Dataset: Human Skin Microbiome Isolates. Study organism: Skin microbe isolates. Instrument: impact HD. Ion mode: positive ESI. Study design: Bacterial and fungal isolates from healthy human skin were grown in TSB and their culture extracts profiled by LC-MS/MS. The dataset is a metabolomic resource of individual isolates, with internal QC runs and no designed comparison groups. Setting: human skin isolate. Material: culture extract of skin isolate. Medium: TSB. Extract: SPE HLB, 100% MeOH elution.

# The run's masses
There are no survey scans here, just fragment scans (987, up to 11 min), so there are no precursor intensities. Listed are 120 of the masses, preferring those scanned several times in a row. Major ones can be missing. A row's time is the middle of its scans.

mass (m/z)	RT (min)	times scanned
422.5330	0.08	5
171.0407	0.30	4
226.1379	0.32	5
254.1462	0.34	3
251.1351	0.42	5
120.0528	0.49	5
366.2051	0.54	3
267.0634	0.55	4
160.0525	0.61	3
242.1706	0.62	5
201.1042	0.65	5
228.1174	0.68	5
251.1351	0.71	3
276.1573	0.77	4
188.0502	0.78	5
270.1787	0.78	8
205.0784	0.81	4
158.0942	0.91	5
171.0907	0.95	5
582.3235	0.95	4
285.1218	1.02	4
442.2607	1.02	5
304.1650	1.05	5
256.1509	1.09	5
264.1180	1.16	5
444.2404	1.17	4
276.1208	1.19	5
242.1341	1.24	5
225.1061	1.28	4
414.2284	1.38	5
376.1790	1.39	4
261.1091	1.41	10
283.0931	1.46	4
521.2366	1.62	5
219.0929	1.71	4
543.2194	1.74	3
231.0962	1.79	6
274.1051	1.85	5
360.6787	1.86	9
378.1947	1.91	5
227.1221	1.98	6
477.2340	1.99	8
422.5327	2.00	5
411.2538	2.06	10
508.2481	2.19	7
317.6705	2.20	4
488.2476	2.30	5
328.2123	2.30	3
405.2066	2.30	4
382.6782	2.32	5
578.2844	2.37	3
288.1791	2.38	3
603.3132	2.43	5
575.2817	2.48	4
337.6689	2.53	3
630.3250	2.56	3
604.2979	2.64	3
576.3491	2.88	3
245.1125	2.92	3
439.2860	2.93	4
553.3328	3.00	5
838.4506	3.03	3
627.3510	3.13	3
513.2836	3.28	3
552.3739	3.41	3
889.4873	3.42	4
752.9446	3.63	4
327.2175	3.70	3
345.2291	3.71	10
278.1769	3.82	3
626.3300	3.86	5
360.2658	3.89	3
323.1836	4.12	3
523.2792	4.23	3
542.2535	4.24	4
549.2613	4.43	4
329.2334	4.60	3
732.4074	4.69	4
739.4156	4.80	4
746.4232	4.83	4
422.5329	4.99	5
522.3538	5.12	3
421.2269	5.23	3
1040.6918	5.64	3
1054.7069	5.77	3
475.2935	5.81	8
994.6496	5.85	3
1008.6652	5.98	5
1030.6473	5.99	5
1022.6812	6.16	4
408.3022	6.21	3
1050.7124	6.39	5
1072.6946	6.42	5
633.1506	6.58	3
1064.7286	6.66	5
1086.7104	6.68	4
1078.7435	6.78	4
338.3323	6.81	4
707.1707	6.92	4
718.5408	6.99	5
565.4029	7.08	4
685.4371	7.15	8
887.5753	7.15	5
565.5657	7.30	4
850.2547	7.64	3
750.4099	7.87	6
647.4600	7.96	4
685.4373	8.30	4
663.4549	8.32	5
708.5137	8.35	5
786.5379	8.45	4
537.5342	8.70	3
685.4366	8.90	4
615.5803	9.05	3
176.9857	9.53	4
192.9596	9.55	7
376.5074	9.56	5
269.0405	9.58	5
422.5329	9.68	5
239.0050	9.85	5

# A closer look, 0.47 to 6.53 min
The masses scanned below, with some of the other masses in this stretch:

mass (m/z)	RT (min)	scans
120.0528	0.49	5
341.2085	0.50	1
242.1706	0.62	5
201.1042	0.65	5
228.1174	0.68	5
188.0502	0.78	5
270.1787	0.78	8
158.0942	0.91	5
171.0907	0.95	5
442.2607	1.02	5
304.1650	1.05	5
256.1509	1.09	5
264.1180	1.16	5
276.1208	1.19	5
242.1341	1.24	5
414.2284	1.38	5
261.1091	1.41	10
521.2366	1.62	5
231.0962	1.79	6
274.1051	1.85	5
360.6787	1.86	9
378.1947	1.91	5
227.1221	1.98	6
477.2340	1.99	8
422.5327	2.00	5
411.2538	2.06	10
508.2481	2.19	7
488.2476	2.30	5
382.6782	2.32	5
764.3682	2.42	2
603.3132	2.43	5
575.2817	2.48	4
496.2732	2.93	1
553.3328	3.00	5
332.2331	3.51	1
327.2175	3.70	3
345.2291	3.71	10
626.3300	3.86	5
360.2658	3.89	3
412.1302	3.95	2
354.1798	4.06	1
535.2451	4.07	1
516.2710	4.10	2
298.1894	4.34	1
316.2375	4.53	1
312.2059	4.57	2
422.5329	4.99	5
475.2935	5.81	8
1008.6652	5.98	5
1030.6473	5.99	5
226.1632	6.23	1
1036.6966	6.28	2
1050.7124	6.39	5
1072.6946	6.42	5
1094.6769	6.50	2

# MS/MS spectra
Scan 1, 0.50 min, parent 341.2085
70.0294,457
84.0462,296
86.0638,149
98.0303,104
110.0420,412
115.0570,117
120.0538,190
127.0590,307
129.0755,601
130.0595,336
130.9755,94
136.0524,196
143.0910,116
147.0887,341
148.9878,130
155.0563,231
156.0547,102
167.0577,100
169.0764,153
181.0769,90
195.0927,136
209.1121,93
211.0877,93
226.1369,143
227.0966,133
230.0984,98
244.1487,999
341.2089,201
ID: Unassigned.

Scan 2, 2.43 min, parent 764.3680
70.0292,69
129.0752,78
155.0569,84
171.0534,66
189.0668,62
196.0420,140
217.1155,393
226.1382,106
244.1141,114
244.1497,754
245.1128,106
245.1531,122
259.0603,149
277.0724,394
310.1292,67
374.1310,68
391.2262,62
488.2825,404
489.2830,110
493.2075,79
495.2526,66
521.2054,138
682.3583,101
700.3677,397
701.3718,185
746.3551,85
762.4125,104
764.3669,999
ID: Losses from the precursor: H2O to 746.3551. Small ions: 70.0292 C3H4NO+.

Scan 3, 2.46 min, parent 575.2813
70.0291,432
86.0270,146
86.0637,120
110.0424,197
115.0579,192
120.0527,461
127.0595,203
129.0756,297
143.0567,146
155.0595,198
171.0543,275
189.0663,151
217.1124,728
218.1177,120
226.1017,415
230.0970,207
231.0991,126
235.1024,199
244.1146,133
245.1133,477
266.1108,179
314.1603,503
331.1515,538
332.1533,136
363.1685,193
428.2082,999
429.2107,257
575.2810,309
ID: Small ions: 70.0291 C3H4NO+.

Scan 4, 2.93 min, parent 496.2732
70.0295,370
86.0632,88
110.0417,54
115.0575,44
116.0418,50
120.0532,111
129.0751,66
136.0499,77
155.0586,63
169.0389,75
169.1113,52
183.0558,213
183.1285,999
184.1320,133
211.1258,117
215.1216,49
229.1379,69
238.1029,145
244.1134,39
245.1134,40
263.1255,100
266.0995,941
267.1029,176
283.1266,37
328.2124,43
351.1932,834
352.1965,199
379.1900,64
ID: Best formula C24H35F2N5O4 as [M+H]+; not identified further.
Fragment ions: 351.1932 C21H25N3O2+•; 328.2124 C18H26N5O+; 266.0995 C14H14F2NO2+; 263.1255 C13H17N3O3+•; 245.1134 C16H15F2+; 229.1379 C16H18F+; 211.1258 C8H17F2N2O2+; 183.1285 C10H16FN2+; 136.0499 C6H6N3O+; 110.0417 C3H6F2NO+; 70.0295 C3H4NO+

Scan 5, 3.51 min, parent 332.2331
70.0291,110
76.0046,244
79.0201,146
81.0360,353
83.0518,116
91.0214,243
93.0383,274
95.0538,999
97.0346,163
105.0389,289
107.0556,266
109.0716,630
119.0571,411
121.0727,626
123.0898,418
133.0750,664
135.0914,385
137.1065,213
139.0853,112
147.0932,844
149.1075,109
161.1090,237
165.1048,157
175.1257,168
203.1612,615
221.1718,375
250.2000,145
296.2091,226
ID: Small ions: 149.1075 C9H13N2+, 135.0914 C8H11N2+, 70.0291 C3H4NO+.

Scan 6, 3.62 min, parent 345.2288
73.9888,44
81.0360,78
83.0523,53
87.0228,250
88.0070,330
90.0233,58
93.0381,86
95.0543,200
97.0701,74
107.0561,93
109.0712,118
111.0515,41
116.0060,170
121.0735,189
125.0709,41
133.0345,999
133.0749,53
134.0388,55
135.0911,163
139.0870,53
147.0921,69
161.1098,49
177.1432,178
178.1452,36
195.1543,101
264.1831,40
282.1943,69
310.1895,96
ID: Small ions: 147.0921 C9H11N2+, 139.0870 C7H11N2O+, 135.0911 C8H11N2+.

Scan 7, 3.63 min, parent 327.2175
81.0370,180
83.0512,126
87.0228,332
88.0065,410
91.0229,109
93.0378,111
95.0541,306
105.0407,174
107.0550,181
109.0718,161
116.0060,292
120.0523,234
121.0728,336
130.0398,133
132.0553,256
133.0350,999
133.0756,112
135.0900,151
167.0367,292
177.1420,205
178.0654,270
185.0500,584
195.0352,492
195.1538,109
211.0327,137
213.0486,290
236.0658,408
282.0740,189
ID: Small ions: 133.0756 C8H9N2+, 132.0553 C7H6N3+, 130.0398 C7H4N3+.

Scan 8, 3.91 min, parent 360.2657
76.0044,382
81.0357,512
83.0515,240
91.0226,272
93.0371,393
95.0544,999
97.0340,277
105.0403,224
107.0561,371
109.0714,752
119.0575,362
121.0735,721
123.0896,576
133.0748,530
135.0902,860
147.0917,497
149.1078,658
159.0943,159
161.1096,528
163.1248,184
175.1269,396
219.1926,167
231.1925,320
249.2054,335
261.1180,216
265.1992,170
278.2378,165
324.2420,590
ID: Small ions: 149.1078 C9H13N2+, 147.0917 C9H11N2+.

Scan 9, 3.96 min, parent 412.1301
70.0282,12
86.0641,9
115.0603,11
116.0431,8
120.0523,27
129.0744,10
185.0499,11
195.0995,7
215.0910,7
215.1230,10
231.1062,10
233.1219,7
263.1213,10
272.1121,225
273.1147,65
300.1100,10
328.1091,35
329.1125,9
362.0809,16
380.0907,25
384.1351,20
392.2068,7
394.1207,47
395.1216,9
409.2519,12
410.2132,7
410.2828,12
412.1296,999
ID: Formula only (level 4): C22H19F2N3OS, [M+H]+.
Fragment ions: 412.1296 C22H20F2N3OS+ (precursor); 384.1351 C21H20F2N3S+; 328.1091 C20H18F2S+•; 272.1121 C16H14F2N2+•; 215.1230 C15H16F+; 70.0282 C3H4NO+

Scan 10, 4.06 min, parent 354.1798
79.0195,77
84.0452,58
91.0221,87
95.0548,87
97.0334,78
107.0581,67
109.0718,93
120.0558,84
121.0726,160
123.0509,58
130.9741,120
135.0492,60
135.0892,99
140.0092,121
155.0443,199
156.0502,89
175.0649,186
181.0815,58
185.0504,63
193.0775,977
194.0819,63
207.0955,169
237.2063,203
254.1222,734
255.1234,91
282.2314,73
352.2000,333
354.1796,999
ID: Small ions: 120.0558 C6H6N3+.

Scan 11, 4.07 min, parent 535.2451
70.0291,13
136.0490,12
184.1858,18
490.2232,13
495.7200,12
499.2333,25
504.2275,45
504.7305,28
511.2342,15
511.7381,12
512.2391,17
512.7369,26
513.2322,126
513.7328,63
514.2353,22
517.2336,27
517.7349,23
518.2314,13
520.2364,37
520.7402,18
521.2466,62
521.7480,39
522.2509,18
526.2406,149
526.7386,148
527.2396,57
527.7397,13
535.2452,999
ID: Losses from the precursor: H2O to 517.2336. Small ions: 70.0291 C3H4NO+.

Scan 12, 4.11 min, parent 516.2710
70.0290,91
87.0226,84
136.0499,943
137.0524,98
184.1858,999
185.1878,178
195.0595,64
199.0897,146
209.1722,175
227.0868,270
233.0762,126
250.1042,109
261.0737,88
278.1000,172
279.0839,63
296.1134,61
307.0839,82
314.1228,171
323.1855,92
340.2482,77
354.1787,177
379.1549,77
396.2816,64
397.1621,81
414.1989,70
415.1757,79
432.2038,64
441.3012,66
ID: Small ions: 70.0290 C3H4NO+.

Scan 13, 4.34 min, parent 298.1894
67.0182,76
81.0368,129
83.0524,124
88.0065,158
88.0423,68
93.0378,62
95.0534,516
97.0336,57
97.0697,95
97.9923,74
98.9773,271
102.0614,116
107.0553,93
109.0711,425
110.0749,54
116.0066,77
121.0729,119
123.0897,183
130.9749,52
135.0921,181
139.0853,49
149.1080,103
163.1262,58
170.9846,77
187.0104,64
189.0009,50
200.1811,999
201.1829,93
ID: Small ions: 135.0921 C8H11N2+, 67.0182 C4H3O+.

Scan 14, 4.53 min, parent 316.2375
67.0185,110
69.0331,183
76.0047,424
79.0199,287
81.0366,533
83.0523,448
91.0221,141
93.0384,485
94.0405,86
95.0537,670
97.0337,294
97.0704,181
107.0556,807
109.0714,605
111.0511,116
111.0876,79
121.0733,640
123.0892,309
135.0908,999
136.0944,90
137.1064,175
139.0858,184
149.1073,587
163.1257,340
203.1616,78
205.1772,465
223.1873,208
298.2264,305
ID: Losses from the precursor: H2O to 298.2264. Small ions: 149.1073 C9H13N2+, 69.0331 C4H5O+.

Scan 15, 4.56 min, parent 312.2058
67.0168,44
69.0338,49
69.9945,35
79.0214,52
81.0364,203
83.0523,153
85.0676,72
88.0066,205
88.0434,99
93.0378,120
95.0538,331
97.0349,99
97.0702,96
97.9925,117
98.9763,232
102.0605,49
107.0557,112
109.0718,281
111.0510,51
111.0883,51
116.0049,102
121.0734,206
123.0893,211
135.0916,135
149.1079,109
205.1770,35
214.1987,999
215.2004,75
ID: Small ions: 149.1079 C9H13N2+, 135.0916 C8H11N2+.

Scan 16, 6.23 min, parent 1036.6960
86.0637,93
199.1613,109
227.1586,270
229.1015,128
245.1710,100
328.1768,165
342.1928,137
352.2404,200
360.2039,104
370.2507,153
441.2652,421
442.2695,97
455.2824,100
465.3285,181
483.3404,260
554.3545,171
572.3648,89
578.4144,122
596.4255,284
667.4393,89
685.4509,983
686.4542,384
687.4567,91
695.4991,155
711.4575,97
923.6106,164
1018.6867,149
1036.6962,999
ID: Tentative: Surfactin C (C53H93N7O13, [M+H]+), CC(C)CCCCCCCCCC1CC(=O)NC(CCC(=O)O)C(=O)NC(CC(C)C)C(=O)NC(CC(C)C)C(=O)NC(C(C)C)C(=O)NC(CC(=O)O)C(=O)NC(CC(C)C)C(=O)NC(CC(C)C)C(=O)O1, or a close isomer. Branching and double-bond position are not determined by this spectrum.
Fragment ions: 1036.6962 C53H94N7O13+ (precursor); 923.6106 C52H83N4O10+; 695.4991 C42H67N2O6+; 465.3285 C21H45N4O7+; 455.2824 C17H39N6O8+

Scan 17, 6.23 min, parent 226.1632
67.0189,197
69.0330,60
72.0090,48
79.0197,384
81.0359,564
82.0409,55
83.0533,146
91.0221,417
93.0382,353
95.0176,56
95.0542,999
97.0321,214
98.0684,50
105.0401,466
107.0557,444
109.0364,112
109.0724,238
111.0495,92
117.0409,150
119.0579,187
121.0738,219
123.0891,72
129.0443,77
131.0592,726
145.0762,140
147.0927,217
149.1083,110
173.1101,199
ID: Unassigned.

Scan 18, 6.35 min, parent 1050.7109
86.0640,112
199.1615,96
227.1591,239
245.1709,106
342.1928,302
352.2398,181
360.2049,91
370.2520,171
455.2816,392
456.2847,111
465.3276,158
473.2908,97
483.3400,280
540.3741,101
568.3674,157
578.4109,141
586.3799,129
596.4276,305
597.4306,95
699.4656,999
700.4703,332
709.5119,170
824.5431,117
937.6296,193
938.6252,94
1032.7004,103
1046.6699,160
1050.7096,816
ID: Losses from the precursor: H2O to 1032.7004. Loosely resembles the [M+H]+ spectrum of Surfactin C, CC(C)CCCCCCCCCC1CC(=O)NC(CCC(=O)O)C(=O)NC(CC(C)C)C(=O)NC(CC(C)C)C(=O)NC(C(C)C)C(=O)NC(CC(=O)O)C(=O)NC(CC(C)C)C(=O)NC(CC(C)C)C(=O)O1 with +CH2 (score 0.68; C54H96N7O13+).

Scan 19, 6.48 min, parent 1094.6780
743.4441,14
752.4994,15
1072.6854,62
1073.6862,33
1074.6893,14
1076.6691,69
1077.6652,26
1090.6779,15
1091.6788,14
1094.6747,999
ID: Tentative composition C58H92N7O13+. A better scan would help confirm this.

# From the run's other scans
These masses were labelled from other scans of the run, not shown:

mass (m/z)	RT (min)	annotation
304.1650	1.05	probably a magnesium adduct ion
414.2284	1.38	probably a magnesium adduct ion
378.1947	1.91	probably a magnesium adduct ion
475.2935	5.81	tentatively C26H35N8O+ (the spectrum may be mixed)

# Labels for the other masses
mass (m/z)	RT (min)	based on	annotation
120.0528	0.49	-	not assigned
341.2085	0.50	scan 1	not assigned
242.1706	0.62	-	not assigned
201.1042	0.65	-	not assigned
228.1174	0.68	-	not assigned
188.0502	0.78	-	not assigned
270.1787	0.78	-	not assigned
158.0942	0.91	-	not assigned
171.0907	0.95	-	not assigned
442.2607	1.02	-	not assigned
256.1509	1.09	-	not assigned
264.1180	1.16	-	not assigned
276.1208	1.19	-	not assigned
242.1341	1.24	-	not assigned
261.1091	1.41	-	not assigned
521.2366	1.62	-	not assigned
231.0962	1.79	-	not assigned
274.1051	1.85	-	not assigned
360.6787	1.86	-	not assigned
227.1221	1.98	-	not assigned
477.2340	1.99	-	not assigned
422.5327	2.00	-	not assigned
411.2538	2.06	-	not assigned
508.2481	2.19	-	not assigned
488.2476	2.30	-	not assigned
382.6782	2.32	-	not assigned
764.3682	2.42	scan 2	not assigned
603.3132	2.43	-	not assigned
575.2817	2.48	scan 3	not assigned
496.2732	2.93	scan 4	probably C24H35F2N5O4 [M+H]+
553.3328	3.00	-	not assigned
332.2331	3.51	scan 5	not assigned
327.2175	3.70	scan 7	not assigned
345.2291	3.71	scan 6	not assigned
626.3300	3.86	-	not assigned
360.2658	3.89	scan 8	not assigned
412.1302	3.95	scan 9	probably C22H19F2N3OS [M+H]+
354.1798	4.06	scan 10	not assigned
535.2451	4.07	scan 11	not assigned
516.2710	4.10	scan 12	not assigned
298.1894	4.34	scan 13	not assigned
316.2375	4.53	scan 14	not assigned
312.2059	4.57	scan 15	not assigned
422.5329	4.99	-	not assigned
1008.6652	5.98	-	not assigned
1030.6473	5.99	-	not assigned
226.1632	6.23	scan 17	not assigned
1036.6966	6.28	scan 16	tentatively Surfactin C or an isomer, C53H93N7O13 [M+H]+
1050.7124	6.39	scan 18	not assigned
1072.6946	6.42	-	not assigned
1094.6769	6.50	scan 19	tentatively C58H92N7O13+